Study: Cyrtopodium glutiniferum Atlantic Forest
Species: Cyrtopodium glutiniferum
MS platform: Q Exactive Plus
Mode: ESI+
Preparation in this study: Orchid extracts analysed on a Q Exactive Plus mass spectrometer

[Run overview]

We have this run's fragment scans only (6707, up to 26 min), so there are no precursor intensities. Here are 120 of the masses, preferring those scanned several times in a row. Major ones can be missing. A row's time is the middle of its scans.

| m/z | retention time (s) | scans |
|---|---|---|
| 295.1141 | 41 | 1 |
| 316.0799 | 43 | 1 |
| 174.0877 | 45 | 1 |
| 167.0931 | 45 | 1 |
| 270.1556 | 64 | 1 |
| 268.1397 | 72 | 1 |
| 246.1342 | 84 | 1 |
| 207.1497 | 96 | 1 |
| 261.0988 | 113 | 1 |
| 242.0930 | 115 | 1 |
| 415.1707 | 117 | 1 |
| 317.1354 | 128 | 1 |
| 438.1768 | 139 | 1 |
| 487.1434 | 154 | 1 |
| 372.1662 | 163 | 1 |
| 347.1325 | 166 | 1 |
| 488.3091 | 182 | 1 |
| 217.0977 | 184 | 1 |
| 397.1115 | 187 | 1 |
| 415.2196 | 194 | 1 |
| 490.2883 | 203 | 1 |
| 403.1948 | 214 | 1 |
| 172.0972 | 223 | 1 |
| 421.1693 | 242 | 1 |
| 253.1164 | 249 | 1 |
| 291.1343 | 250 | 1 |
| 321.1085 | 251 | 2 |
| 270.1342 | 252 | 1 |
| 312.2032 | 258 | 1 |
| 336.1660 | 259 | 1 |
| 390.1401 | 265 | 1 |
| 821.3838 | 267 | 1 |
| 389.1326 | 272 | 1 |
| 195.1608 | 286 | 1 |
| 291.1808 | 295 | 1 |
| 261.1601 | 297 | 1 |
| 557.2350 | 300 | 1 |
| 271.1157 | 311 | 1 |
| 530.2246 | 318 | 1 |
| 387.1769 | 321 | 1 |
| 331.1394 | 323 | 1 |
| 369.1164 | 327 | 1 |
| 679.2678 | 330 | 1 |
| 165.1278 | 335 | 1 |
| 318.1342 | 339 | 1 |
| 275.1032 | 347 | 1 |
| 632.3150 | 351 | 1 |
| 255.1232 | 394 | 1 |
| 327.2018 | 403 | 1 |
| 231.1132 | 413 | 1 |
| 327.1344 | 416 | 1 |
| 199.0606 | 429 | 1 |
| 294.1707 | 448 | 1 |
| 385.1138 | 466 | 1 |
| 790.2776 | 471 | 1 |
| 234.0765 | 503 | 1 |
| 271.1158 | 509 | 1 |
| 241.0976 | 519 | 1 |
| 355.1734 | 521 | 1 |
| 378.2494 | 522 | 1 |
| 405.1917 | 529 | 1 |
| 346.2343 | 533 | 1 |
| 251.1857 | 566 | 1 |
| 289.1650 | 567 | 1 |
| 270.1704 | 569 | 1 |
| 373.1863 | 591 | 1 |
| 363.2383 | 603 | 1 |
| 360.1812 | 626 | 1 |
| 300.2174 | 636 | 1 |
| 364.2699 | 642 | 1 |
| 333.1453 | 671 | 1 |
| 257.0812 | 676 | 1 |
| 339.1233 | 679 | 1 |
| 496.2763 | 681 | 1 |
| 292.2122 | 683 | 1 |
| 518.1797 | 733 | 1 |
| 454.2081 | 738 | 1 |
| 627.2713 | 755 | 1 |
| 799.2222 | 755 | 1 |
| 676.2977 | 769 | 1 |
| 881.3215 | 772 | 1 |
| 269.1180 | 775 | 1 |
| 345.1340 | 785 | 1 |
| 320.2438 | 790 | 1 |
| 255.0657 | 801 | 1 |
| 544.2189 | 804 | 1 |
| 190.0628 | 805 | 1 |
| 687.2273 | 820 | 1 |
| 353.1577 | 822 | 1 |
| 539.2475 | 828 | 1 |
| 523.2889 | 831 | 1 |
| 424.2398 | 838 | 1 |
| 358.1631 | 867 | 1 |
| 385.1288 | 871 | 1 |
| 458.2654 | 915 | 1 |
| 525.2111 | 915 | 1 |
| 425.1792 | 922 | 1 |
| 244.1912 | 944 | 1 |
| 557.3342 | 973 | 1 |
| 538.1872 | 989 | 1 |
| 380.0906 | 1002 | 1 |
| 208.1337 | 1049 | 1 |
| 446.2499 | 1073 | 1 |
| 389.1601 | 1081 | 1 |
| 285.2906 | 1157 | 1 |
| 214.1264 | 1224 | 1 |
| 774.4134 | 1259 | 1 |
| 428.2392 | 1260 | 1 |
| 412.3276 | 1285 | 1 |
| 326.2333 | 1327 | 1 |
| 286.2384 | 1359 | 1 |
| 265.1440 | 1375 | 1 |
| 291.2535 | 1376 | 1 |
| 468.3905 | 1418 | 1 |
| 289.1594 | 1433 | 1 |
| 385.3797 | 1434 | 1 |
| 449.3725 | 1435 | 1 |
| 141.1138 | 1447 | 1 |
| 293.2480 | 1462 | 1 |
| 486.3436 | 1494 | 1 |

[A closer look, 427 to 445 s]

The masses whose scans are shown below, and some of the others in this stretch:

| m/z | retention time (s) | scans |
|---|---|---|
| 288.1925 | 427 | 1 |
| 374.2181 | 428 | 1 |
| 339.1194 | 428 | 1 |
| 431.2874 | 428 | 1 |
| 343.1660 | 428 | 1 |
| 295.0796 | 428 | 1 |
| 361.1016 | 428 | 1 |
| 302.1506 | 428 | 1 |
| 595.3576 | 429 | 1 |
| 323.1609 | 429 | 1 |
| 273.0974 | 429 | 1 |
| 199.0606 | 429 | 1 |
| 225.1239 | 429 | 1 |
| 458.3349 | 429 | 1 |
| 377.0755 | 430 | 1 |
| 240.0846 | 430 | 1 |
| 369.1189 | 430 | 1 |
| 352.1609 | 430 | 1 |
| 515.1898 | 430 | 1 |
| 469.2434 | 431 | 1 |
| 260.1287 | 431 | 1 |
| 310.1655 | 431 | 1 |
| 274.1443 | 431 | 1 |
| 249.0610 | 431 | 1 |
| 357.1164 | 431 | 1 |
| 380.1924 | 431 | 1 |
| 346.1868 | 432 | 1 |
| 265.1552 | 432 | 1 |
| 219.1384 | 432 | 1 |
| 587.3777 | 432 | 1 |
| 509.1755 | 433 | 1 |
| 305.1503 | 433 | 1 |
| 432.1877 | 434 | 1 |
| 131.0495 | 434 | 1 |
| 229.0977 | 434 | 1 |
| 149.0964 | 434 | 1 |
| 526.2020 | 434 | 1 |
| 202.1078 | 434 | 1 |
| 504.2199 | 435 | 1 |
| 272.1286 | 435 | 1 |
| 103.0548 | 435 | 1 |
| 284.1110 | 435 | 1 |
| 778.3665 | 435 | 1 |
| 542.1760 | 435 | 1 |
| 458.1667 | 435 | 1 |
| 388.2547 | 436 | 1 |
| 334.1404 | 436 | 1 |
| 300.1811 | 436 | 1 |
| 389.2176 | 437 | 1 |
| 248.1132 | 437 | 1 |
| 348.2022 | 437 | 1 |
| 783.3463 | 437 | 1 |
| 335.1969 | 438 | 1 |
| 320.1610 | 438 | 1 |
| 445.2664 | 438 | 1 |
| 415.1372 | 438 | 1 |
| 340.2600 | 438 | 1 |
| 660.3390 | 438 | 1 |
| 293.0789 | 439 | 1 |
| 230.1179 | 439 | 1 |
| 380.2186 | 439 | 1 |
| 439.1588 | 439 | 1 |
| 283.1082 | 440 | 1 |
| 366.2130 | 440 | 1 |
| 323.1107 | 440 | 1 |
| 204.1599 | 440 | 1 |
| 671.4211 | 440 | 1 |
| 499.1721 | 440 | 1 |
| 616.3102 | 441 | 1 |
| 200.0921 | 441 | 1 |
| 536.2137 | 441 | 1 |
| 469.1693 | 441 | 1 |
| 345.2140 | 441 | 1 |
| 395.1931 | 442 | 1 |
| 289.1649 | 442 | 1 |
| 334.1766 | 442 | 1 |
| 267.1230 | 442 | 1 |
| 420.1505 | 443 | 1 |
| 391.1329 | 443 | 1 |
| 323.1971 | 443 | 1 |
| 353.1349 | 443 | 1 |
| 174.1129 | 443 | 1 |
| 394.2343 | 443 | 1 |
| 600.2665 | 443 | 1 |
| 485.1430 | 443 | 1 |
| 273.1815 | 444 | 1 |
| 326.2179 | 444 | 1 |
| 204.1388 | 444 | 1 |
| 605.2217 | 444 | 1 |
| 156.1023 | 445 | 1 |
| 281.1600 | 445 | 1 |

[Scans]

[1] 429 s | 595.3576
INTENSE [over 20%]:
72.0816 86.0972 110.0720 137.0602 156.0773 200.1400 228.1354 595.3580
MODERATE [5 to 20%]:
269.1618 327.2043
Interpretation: Tentative composition C27H47N8O7+.
Peak formulas, by exact mass:
- m/z 72.0816 C4H10N+
- m/z 86.0972 C5H12N+
- m/z 110.0720 C5H8N3+
- m/z 137.0602 C8H9O2+
- m/z 156.0773 C6H10N3O2+
- m/z 200.1400 C9H18N3O2+
- m/z 228.1354 C10H18N3O3+
- m/z 327.2043 C15H27N4O4+
- m/z 595.3580 C27H47N8O7+ precursor
Structure candidates for C27H46N8O7 [M+H]+, most likely first:
- 0.06 CCC(C)C(NC(=O)C(NC(=O)C(CC(C)C)NC(=O)C(N)CC(N)=O)C(C)C)C(=O)NC(Cc1cnc[nH]1)C(=O)O (in silico)
- 0.04 CCC(C)C(N)C(=O)NC(CC(N)=O)C(=O)NC(C(=O)NC(C(=O)NC(Cc1cnc[nH]1)C(=O)O)C(C)CC)C(C)C (in silico)
- 0.90 something else

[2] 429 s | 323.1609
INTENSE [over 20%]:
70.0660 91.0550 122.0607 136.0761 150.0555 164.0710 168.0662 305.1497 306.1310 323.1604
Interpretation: Tentative composition C16H23N2O5+.
Peak formulas, by exact mass:
- m/z 70.0660 C4H8N+
- m/z 91.0550 C7H7+
- m/z 122.0607 C7H8NO+
- m/z 136.0761 C8H10NO+
- m/z 150.0555 C8H8NO2+
- m/z 164.0710 C9H10NO2+
- m/z 168.0662 C8H10NO3+
- m/z 323.1604 C16H23N2O5+ precursor

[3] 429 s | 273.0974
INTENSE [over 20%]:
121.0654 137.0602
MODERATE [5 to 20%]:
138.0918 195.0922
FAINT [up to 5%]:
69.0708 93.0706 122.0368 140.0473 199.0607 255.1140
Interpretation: Likely formula C12H16O7 ([M+H]+, ion C12H17O7+).
Peak formulas, by exact mass:
- m/z 121.0654 C8H9O+
- m/z 137.0602 C8H9O2+

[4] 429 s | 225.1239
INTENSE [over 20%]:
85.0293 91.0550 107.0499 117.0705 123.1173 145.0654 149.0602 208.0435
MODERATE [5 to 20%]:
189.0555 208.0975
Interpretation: Tentative composition C11H17N2O3+.
Peak formulas, by exact mass:
- m/z 85.0293 C4H5O2+
- m/z 91.0550 C7H7+
- m/z 107.0499 C7H7O+
- m/z 117.0705 C9H9+
- m/z 123.1173 C9H15+
- m/z 145.0654 C10H9O+
- m/z 149.0602 C9H9O2+
- m/z 208.0975 C11H14NO3+

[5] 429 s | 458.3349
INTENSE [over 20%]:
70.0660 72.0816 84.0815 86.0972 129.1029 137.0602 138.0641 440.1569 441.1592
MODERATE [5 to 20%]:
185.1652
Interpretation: Likely formula C22H43N5O5 ([M+H]+, ion C22H44N5O5+).
Peak formulas, by exact mass:
- m/z 70.0660 C4H8N+
- m/z 72.0816 C4H10N+
- m/z 84.0815 C5H10N+
- m/z 86.0972 C5H12N+
- m/z 129.1029 C6H13N2O+
- m/z 137.0602 C8H9O2+
- m/z 185.1652 C10H21N2O+

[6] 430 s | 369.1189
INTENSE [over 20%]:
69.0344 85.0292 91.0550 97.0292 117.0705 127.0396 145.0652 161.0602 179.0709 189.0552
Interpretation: The ion is C17H21O9+.
Peak formulas, by exact mass:
- m/z 69.0344 C4H5O+
- m/z 85.0292 C4H5O2+
- m/z 91.0550 C7H7+
- m/z 97.0292 C5H5O2+
- m/z 117.0705 C9H9+
- m/z 127.0396 C6H7O3+
- m/z 145.0652 C10H9O+
- m/z 161.0602 C10H9O2+
- m/z 179.0709 C10H11O3+
- m/z 189.0552 C11H9O3+

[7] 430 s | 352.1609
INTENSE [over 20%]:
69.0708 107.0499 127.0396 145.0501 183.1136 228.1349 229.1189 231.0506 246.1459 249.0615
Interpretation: The ion is C14H26NO9+.
Peak formulas, by exact mass:
- m/z 69.0708 C5H9+
- m/z 107.0499 C7H7O+
- m/z 127.0396 C6H7O3+
- m/z 145.0501 C6H9O4+
- m/z 249.0615 C9H13O8+

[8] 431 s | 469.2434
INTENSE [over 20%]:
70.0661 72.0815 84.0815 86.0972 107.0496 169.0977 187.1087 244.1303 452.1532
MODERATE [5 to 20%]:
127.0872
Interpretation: Likely formula C20H38N4O6 ([M+K]+, ion C20H38KN4O6+). Another ion of the same compound would help confirm this.
Peak formulas, by exact mass:
- m/z 70.0661 C4H8N+
- m/z 72.0815 C4H10N+
- m/z 84.0815 C5H10N+
- m/z 86.0972 C5H12N+
- m/z 107.0496 C7H7O+
- m/z 127.0872 C6H11N2O+
- m/z 169.0977 C8H13N2O2+
- m/z 187.1087 C8H15N2O3+
- m/z 244.1303 C10H18N3O4+

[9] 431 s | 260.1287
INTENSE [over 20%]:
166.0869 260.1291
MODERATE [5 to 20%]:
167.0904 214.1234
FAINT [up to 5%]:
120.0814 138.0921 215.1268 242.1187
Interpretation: Likely formula C15H17NO3 ([M+H]+, ion C15H18NO3+).
Peak formulas, by exact mass:
- m/z 166.0869 C9H12NO2+
- m/z 214.1234 C14H16NO+
- m/z 260.1291 C15H18NO3+ precursor

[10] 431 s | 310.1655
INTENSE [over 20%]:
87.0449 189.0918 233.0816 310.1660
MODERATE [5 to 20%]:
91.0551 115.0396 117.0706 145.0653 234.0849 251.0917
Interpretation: The ion is C16H24NO5+.
Peak formulas, by exact mass:
- m/z 87.0449 C4H7O2+
- m/z 91.0551 C7H7+
- m/z 115.0396 C5H7O3+
- m/z 117.0706 C9H9+
- m/z 145.0653 C10H9O+
- m/z 189.0918 C12H13O2+
- m/z 233.0816 C13H13O4+
- m/z 310.1660 C16H24NO5+ precursor

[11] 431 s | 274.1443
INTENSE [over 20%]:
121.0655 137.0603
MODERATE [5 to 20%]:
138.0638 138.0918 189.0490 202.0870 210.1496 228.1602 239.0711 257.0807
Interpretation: Likely formula C16H19NO3 ([M+H]+, ion C16H20NO3+).
Peak formulas, by exact mass:
- m/z 121.0655 C8H9O+
- m/z 137.0603 C8H9O2+
- m/z 138.0918 C8H12NO+
- m/z 202.0870 C12H12NO2+

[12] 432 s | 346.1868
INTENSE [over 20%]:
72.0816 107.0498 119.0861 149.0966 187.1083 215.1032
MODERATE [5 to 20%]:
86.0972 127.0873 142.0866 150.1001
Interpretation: The ion is C16H28NO7+.
Peak formulas, by exact mass:
- m/z 107.0498 C7H7O+
- m/z 119.0861 C9H11+
- m/z 149.0966 C10H13O+

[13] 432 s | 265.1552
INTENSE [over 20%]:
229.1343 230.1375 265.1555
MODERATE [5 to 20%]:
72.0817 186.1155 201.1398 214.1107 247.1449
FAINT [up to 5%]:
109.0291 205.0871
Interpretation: The ion is C14H21N2O3+.
Peak formulas, by exact mass:
- m/z 72.0817 C4H10N+
- m/z 186.1155 C12H14N2+•
- m/z 201.1398 C13H17N2+
- m/z 229.1343 C14H17N2O+
- m/z 247.1449 C14H19N2O2+
- m/z 265.1555 C14H21N2O3+ precursor

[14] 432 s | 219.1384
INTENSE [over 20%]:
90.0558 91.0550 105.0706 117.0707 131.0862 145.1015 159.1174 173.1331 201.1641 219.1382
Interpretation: The ion is C14H19O2+.
Peak formulas, by exact mass:
- m/z 91.0550 C7H7+
- m/z 105.0706 C8H9+
- m/z 117.0707 C9H9+
- m/z 131.0862 C10H11+
- m/z 145.1015 C11H13+
- m/z 159.1174 C12H15+
- m/z 173.1331 C13H17+
- m/z 219.1382 C14H19O2+ precursor

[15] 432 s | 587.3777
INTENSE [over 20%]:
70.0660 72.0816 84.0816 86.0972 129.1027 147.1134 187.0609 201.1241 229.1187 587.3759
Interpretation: Small ions: 147.1134 C6H15N2O2+, 129.1027 C6H13N2O+, 86.0972 C5H12N+, 84.0816 C5H10N+, 72.0816 C4H10N+. Often a marker: 86.0972 (leucine or isoleucine immonium), 84.0816 (lysine or pipecolate immonium); isomers are possible.

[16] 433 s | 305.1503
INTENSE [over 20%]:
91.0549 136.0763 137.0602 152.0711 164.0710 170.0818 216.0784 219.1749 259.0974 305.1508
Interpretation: The ion is C16H21N2O4+.
Peak formulas, by exact mass:
- m/z 91.0549 C7H7+
- m/z 136.0763 C8H10NO+
- m/z 137.0602 C8H9O2+
- m/z 152.0711 C8H10NO2+
- m/z 164.0710 C9H10NO2+
- m/z 170.0818 C8H12NO3+
- m/z 216.0784 C13H12O3+•
- m/z 259.0974 C15H15O4+
- m/z 305.1508 C16H21N2O4+ precursor

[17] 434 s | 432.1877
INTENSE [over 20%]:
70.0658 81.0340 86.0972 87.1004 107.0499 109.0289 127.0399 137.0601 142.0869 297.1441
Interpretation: The ion is C19H30NO10+.
Peak formulas, by exact mass:
- m/z 81.0340 C5H5O+
- m/z 107.0499 C7H7O+
- m/z 109.0289 C6H5O2+
- m/z 127.0399 C6H7O3+
- m/z 137.0601 C8H9O2+

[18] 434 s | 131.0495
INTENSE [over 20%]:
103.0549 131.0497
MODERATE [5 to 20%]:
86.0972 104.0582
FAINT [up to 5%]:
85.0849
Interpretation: The ion is C9H7O+.
Peak formulas, by exact mass:
- m/z 103.0549 C8H7+
- m/z 131.0497 C9H7O+ precursor

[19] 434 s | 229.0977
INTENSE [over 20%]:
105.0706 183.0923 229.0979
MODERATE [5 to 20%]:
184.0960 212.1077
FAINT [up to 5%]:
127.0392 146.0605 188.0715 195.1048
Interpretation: The ion is C13H13N2O2+.
Peak formulas, by exact mass:
- m/z 105.0706 C8H9+
- m/z 183.0923 C12H11N2+
- m/z 229.0979 C13H13N2O2+ precursor

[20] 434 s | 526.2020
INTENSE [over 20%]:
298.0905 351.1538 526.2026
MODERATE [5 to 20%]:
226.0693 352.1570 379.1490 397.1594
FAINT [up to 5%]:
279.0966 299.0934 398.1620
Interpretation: Tentative composition C21H33N3NaO11+.
Peak formulas, by exact mass:
- m/z 226.0693 C8H13NNaO5+
- m/z 279.0966 C11H16N2NaO5+
- m/z 351.1538 C15H24N2NaO6+
- m/z 379.1490 C16H24N2NaO7+
- m/z 397.1594 C16H26N2NaO8+
- m/z 526.2026 C21H33N3NaO11+ precursor

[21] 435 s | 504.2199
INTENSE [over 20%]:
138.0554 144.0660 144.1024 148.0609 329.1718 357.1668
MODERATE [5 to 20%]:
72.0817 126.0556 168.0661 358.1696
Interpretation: Likely formula C21H33N3O11 ([M+H]+, ion C21H34N3O11+). Likely class: Carboxylic acids and derivatives.
Peak formulas, by exact mass:
- m/z 72.0817 C4H10N+
- m/z 126.0556 C6H8NO2+
- m/z 138.0554 C7H8NO2+
- m/z 144.0660 C6H10NO3+
- m/z 144.1024 C7H14NO2+
- m/z 148.0609 C5H10NO4+
- m/z 168.0661 C8H10NO3+
- m/z 329.1718 C15H25N2O6+
- m/z 357.1668 C16H25N2O7+
Structure candidates for C21H33N3O11 [M+H]+, most likely first:
- 0.14 CC(=O)NC1C2OCC(O2)C(O)C1OC(C)C(=O)NC(C(=O)NC(CCC(=O)O)C(=O)O)C(C)C (in silico)
- 0.86 something else

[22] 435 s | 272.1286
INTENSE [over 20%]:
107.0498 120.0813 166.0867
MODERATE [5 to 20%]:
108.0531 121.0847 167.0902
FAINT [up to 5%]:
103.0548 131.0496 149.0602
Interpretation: [M+H]+ of C16H17NO3; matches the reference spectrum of O=C(O)C(Cc1ccccc1)NCc1ccccc1O.
Peak formulas, by exact mass:
- m/z 103.0548 C8H7+
- m/z 107.0498 C7H7O+ (piece *Cc1ccccc1O)
- m/z 120.0813 C8H10N+ phenylalanine immonium
- m/z 131.0496 C9H7O+
- m/z 149.0602 C9H9O2+ (piece *C(Cc1ccccc1)C(=O)O)
- m/z 166.0867 C9H12NO2+ (piece *NC(Cc1ccccc1)C(=O)O)

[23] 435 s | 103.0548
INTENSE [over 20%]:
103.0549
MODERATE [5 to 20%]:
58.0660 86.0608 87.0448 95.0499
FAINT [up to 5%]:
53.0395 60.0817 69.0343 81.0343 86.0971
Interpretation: The ion is C8H7+. Possibly formed in the source.

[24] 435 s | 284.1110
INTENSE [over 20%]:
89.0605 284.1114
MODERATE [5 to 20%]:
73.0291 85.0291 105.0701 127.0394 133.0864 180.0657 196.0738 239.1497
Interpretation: Small ions: 133.0864 C6H13O3+, 127.0394 C6H7O3+, 105.0701 C8H9+, 89.0605 C4H9O2+, 85.0291 C4H5O2+, 73.0291 C3H5O2+. Often a marker: 133.0864 (polyethylene glycol unit), 89.0605 (polyethylene glycol unit); isomers are possible. Candidate ion formulas, none certain: C11H19NNaO6+, score 0.47.

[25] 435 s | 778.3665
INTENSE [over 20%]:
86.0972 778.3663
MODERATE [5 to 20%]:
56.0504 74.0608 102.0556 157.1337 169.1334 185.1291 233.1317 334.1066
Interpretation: Small ions: 102.0556 C4H8NO2+, 86.0972 C5H12N+, 74.0608 C3H8NO+. Often a marker: 86.0972 (leucine or isoleucine immonium); isomers are possible.

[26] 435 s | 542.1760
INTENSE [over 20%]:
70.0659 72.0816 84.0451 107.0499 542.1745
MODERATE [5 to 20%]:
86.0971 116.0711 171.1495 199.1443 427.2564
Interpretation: Appears at about the same time as scan 21, and the two masses fit one molecule, C21H33N3O11, as [M+H]+ there and [M+K]+ here. That would make the ion C21H33KN3O11+.
Peak formulas, by exact mass:
- m/z 70.0659 C4H8N+
- m/z 72.0816 C4H10N+
- m/z 84.0451 C4H6NO+
- m/z 86.0971 C5H12N+
- m/z 107.0499 C7H7O+
- m/z 116.0711 C5H10NO2+
- m/z 171.1495 C9H19N2O+
- m/z 199.1443 C10H19N2O2+
- m/z 542.1745 C21H33KN3O11+ precursor

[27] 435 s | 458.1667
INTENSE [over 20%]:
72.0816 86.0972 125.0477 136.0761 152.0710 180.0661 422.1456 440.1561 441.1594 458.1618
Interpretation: Likely formula C20H27NO11 ([M+H]+, ion C20H28NO11+).
Peak formulas, by exact mass:
- m/z 72.0816 C4H10N+
- m/z 86.0972 C5H12N+
- m/z 125.0477 C6H7NO2+•
- m/z 136.0761 C8H10NO+
- m/z 152.0710 C8H10NO2+
- m/z 180.0661 C9H10NO3+

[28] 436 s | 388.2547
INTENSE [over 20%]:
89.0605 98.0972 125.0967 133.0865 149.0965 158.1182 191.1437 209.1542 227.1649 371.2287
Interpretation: Tentative composition C16H38NO9+.
Peak formulas, by exact mass:
- m/z 89.0605 C4H9O2+
- m/z 125.0967 C8H13O+
- m/z 133.0865 C6H13O3+
- m/z 149.0965 C10H13O+
- m/z 158.1182 C8H16NO2+
- m/z 191.1437 C13H19O+
- m/z 209.1542 C13H21O2+
- m/z 227.1649 C13H23O3+
- m/z 371.2287 C16H35O9+

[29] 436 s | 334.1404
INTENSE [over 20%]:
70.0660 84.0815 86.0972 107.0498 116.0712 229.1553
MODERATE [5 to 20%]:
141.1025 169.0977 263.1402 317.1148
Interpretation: Tentative composition C16H20N3O5+.
Peak formulas, by exact mass:
- m/z 70.0660 C4H8N+
- m/z 84.0815 C5H10N+
- m/z 86.0972 C5H12N+
- m/z 107.0498 C7H7O+
- m/z 116.0712 C5H10NO2+
- m/z 141.1025 C7H13N2O+
- m/z 169.0977 C8H13N2O2+
- m/z 263.1402 C14H19N2O3+
- m/z 317.1148 C16H17N2O5+

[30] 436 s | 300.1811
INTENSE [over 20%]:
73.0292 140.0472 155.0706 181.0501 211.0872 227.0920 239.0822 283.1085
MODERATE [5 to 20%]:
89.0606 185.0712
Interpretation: Likely formula C15H22O5 ([M+NH4]+, ion C15H26NO5+). Much of the strong signal is not assigned to this ion.

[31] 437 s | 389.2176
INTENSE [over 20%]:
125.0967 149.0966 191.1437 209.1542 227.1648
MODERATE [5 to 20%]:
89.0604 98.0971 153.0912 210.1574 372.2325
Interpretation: Likely formula C19H32O8 ([M+H]+, ion C19H33O8+). Likely class: Fatty Acyls.
Peak formulas, by exact mass:
- m/z 89.0604 C4H9O2+
- m/z 125.0967 C8H13O+
- m/z 149.0966 C10H13O+
- m/z 153.0912 C9H13O2+
- m/z 191.1437 C13H19O+
- m/z 209.1542 C13H21O2+
- m/z 227.1648 C13H23O3+

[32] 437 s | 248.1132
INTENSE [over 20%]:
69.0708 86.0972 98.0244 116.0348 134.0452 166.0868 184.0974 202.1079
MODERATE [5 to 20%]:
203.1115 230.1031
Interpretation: Likely formula C10H17NO6 ([M+H]+, ion C10H18NO6+). Likely class: Carboxylic acids and derivatives.
Peak formulas, by exact mass:
- m/z 69.0708 C5H9+
- m/z 86.0972 C5H12N+
- m/z 98.0244 C4H4NO2+
- m/z 116.0348 C4H6NO3+
- m/z 134.0452 C4H8NO4+
- m/z 166.0868 C9H12NO2+
- m/z 184.0974 C9H14NO3+
- m/z 202.1079 C9H16NO4+
- m/z 230.1031 C10H16NO5+
Structure candidates for C10H17NO6 [M+H]+, most likely first:
- 0.16 CCC(C)C(NC(=O)C(O)CC(=O)O)C(=O)O (in silico)
- 0.05 CCC(C)C(NC(=O)CC(O)C(=O)O)C(=O)O
- 0.79 something else

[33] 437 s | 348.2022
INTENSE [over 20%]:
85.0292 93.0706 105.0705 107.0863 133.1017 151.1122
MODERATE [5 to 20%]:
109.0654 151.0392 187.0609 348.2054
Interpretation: The ion is C16H30NO7+. Likely class: Prenol lipids.
Peak formulas, by exact mass:
- m/z 85.0292 C4H5O2+
- m/z 93.0706 C7H9+
- m/z 105.0705 C8H9+
- m/z 107.0863 C8H11+
- m/z 109.0654 C7H9O+
- m/z 133.1017 C10H13+
- m/z 151.0392 C8H7O3+
- m/z 151.1122 C10H15O+
- m/z 187.0609 C8H11O5+
- m/z 348.2054 C16H30NO7+ precursor

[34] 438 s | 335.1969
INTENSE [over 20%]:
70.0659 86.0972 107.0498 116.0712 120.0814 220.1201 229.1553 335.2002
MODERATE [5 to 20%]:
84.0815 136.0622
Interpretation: Likely formula C18H26N2O4 ([M+H]+, ion C18H27N2O4+). Likely class: Carboxylic acids and derivatives.
Peak formulas, by exact mass:
- m/z 70.0659 C4H8N+
- m/z 84.0815 C5H10N+
- m/z 86.0972 C5H12N+
- m/z 107.0498 C7H7O+
- m/z 116.0712 C5H10NO2+
- m/z 120.0814 C8H10N+
- m/z 229.1553 C11H21N2O3+
- m/z 335.2002 C18H27N2O4+ precursor

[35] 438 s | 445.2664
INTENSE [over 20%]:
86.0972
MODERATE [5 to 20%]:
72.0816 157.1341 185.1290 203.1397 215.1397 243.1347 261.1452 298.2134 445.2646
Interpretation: Likely formula C20H36N4O7 ([M+H]+, ion C20H37N4O7+).
Peak formulas, by exact mass:
- m/z 72.0816 C4H10N+
- m/z 86.0972 C5H12N+
- m/z 157.1341 C8H17N2O+
- m/z 185.1290 C9H17N2O2+
- m/z 203.1397 C9H19N2O3+
- m/z 215.1397 C10H19N2O3+
- m/z 243.1347 C11H19N2O4+
- m/z 261.1452 C11H21N2O5+
- m/z 298.2134 C15H28N3O3+
- m/z 445.2646 C20H37N4O7+ precursor

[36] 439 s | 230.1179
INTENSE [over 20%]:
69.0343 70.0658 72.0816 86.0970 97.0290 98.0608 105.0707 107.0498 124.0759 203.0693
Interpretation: The ion is C14H16NO2+.
Peak formulas, by exact mass:
- m/z 69.0343 C4H5O+
- m/z 70.0658 C4H8N+
- m/z 72.0816 C4H10N+
- m/z 97.0290 C5H5O2+
- m/z 98.0608 C5H8NO+
- m/z 105.0707 C8H9+
- m/z 107.0498 C7H7O+
- m/z 124.0759 C7H10NO+

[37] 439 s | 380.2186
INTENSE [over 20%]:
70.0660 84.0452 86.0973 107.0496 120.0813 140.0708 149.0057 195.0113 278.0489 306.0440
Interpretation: Small ions: 120.0813 C8H10N+, 107.0496 C7H7O+, 86.0973 C5H12N+, 84.0452 C4H6NO+, 70.0660 C4H8N+. Often a marker: 120.0813 (phenylalanine immonium), 86.0973 (leucine or isoleucine immonium), 84.0452 (glutamate or glutamine fragment); isomers are possible.

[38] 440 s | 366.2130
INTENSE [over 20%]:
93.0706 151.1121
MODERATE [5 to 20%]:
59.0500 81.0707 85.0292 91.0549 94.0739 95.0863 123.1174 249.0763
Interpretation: Likely formula C16H28O8 ([M+NH4]+, ion C16H32NO8+). Likely class: Prenol lipids.
Peak formulas, by exact mass:
- m/z 59.0500 C3H7O+
- m/z 81.0707 C6H9+
- m/z 85.0292 C4H5O2+
- m/z 91.0549 C7H7+
- m/z 93.0706 C7H9+
- m/z 95.0863 C7H11+
- m/z 123.1174 C9H15+
- m/z 151.1121 C10H15O+

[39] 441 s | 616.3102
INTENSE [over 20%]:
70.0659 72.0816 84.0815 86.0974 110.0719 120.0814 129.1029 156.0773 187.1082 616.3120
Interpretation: Likely formula C29H41N7O8 ([M+H]+, ion C29H42N7O8+).
Peak formulas, by exact mass:
- m/z 70.0659 C4H8N+
- m/z 72.0816 C4H10N+
- m/z 84.0815 C5H10N+
- m/z 86.0974 C5H12N+
- m/z 110.0719 C5H8N3+
- m/z 120.0814 C8H10N+
- m/z 129.1029 C6H13N2O+
- m/z 156.0773 C6H10N3O2+
- m/z 187.1082 C8H15N2O3+
- m/z 616.3120 C29H42N7O8+ precursor

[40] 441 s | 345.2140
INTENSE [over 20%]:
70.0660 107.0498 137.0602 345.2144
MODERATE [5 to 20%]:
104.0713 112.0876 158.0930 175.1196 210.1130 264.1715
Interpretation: Likely formula C15H28N4O5 ([M+H]+, ion C15H29N4O5+).
Peak formulas, by exact mass:
- m/z 70.0660 C4H8N+
- m/z 104.0713 C4H10NO2+
- m/z 107.0498 C7H7O+
- m/z 112.0876 C5H10N3+
- m/z 137.0602 C8H9O2+
- m/z 158.0930 C6H12N3O2+
- m/z 175.1196 C6H15N4O2+
- m/z 210.1130 C11H16NO3+
- m/z 264.1715 C14H22N3O2+
- m/z 345.2144 C15H29N4O5+ precursor
Structure candidates for C15H28N4O5 [M+H]+, most likely first:
- 0.21 N=C(N)NCCCC(NC(=O)CCCCCCCC(=O)O)C(=O)O (in silico)
- 0.79 something else

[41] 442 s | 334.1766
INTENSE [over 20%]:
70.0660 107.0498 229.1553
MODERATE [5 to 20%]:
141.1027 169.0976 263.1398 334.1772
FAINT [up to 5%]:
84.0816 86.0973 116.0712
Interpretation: Likely formula C17H23N3O4 ([M+H]+, ion C17H24N3O4+).
Peak formulas, by exact mass:
- m/z 70.0660 C4H8N+
- m/z 107.0498 C7H7O+
- m/z 116.0712 C5H10NO2+
- m/z 141.1027 C7H13N2O+
- m/z 169.0976 C8H13N2O2+
- m/z 229.1553 C11H21N2O3+
- m/z 263.1398 C14H19N2O3+
- m/z 334.1772 C17H24N3O4+ precursor

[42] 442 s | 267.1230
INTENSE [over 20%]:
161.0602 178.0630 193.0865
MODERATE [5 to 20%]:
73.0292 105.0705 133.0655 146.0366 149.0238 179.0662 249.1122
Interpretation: The ion is C14H19O5+.
Peak formulas, by exact mass:
- m/z 73.0292 C3H5O2+
- m/z 105.0705 C8H9+
- m/z 133.0655 C9H9O+
- m/z 146.0366 C9H6O2+•
- m/z 149.0238 C8H5O3+
- m/z 161.0602 C10H9O2+
- m/z 178.0630 C10H10O3+•
- m/z 193.0865 C11H13O3+

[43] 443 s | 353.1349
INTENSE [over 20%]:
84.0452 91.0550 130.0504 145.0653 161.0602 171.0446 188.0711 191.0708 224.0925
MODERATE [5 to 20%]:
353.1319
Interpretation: Likely formula C16H20N2O7 ([M+H]+, ion C16H21N2O7+). Likely class: Carboxylic acids and derivatives.
Peak formulas, by exact mass:
- m/z 84.0452 C4H6NO+
- m/z 91.0550 C7H7+
- m/z 130.0504 C5H8NO3+
- m/z 145.0653 C10H9O+
- m/z 161.0602 C10H9O2+
- m/z 171.0446 C11H7O2+
- m/z 188.0711 C11H10NO2+
- m/z 191.0708 C11H11O3+
- m/z 224.0925 C11H14NO4+

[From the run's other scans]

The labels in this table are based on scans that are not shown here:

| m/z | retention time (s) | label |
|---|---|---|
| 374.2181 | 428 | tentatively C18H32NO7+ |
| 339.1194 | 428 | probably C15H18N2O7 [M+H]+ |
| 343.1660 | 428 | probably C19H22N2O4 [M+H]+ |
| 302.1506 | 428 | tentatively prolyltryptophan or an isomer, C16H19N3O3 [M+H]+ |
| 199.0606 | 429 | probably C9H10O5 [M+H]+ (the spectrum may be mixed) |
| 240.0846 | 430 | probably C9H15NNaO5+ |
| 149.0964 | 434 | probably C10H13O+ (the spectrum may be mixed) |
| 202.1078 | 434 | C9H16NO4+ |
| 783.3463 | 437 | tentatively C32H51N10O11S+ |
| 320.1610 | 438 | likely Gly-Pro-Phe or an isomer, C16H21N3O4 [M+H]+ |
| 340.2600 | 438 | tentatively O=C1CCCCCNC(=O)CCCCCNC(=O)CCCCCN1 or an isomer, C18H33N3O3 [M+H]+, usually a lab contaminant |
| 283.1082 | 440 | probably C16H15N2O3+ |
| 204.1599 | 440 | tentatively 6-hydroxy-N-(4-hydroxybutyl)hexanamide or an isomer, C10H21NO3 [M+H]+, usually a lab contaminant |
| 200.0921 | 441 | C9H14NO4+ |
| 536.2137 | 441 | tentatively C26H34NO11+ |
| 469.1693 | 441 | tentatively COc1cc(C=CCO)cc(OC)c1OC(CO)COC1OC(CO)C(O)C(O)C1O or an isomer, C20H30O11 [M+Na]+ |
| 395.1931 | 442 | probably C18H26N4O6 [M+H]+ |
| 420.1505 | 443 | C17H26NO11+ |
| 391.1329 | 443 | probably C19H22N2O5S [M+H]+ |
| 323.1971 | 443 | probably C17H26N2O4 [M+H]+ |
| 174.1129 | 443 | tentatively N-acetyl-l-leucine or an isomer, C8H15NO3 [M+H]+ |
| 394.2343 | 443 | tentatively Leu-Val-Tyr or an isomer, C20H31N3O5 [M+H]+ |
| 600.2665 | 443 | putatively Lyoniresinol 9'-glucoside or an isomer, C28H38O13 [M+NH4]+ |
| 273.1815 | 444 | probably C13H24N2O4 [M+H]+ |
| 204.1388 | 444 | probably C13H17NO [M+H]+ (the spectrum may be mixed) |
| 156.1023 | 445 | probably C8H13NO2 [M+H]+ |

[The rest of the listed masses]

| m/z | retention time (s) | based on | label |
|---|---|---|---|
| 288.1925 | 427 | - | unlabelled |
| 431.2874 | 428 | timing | probably [M+H]+ of the molecule that gives 469.2434 (C20H38N4O6) |
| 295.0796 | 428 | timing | probably [M+Na]+ of the molecule that gives 273.0974 (C12H16O7) |
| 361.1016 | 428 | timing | probably [M+Na]+ of the molecule that gives 339.1194 (C15H18N2O7) |
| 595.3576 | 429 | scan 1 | tentatively C27H47N8O7+ |
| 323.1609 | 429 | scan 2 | tentatively C16H23N2O5+ |
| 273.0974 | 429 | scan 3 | probably C12H16O7 [M+H]+ |
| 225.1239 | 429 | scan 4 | tentatively C11H17N2O3+ |
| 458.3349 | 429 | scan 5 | probably C22H43N5O5 [M+H]+ |
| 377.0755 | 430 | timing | probably [M+K]+ of the molecule that gives 339.1194 (C15H18N2O7) |
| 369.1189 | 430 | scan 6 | C17H21O9+ |
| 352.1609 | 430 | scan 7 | C14H26NO9+ |
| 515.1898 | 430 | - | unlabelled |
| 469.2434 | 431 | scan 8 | probably C20H38N4O6 [M+K]+ |
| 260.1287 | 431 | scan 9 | probably C15H17NO3 [M+H]+ |
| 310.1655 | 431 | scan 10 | C16H24NO5+ |
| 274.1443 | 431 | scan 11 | probably C16H19NO3 [M+H]+ |
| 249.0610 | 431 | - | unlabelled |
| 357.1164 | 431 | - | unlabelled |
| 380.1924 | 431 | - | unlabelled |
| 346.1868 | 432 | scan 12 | C16H28NO7+ |
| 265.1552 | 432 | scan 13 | C14H21N2O3+ |
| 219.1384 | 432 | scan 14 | C14H19O2+ |
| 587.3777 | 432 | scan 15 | unlabelled |
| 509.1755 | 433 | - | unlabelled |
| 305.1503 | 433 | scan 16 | C16H21N2O4+ |
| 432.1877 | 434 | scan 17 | C19H30NO10+ |
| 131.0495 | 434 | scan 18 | C9H7O+ |
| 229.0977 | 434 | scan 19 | C13H13N2O2+ |
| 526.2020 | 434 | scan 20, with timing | probably [M+Na]+ of the molecule that gives 504.2199 (C21H33N3O11) |
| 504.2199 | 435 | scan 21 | probably C21H33N3O11 [M+H]+ |
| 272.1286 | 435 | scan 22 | putatively O=C(O)C(Cc1ccccc1)NCc1ccccc1O, C16H17NO3 [M+H]+ |
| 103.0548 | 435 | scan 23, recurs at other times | probably C8H7+ (perhaps background, or a peak's tail) |
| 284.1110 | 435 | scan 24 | unlabelled |
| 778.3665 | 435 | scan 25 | unlabelled |
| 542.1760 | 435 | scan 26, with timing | probably [M+K]+ of the molecule that gives 504.2199 (C21H33N3O11) |
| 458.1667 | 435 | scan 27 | probably C20H27NO11 [M+H]+ |
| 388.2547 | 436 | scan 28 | tentatively C16H38NO9+ |
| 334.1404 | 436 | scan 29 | tentatively C16H20N3O5+ |
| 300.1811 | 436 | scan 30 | probably C15H22O5 [M+NH4]+ (the spectrum may be mixed) |
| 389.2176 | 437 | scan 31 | probably C19H32O8 [M+H]+ |
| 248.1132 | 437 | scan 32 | probably C10H17NO6 [M+H]+ |
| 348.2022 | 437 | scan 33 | C16H30NO7+ |
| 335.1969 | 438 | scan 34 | probably C18H26N2O4 [M+H]+ |
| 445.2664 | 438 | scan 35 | probably C20H36N4O7 [M+H]+ |
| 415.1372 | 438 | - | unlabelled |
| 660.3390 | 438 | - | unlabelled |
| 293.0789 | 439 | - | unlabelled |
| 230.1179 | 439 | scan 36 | C14H16NO2+ |
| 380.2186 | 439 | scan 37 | unlabelled |
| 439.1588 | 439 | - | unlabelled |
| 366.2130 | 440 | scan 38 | probably C16H28O8 [M+NH4]+ |
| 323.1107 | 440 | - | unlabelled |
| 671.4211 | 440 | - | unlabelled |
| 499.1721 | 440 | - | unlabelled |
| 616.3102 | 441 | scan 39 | probably C29H41N7O8 [M+H]+ |
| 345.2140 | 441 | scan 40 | probably C15H28N4O5 [M+H]+ |
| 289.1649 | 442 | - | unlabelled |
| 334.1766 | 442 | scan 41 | probably C17H23N3O4 [M+H]+ |
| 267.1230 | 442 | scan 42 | C14H19O5+ |
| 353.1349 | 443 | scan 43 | probably C16H20N2O7 [M+H]+ |
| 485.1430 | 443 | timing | probably [M+K]+ of the molecule that gives 469.1693 (C20H30O11) |
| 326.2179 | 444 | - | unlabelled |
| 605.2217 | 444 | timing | probably [M+Na]+ of the molecule that gives 600.2665 (putatively Lyoniresinol 9'-glucoside or an isomer) |
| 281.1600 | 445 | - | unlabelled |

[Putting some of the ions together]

- At 428 s, 3 masses probably come from one molecule, C15H18N2O7: 339.1194 [M+H]+, 361.1016 [M+Na]+ and 377.0755 [M+K]+.
- At 429 s, 2 masses probably come from one molecule, C12H16O7: 273.0974 [M+H]+ and 295.0796 [M+Na]+.
- At 431 s, 2 masses probably come from one molecule, C20H38N4O6: 469.2434 [M+K]+ and 431.2874 [M+H]+.
- At 435 s, 3 masses probably come from one molecule, C21H33N3O11: 504.2199 [M+H]+, 526.2020 [M+Na]+ and 542.1760 [M+K]+.
- At 441 s, 2 masses probably come from one molecule, tentatively COc1cc(C=CCO)cc(OC)c1OC(CO)COC1OC(CO)C(O)C(O)C1O or an isomer (C20H30O11): 469.1693 [M+Na]+ and 485.1430 [M+K]+.
- At 443 s, 2 masses probably come from one molecule, putatively Lyoniresinol 9'-glucoside or an isomer (C28H38O13): 600.2665 [M+NH4]+ and 605.2217 [M+Na]+.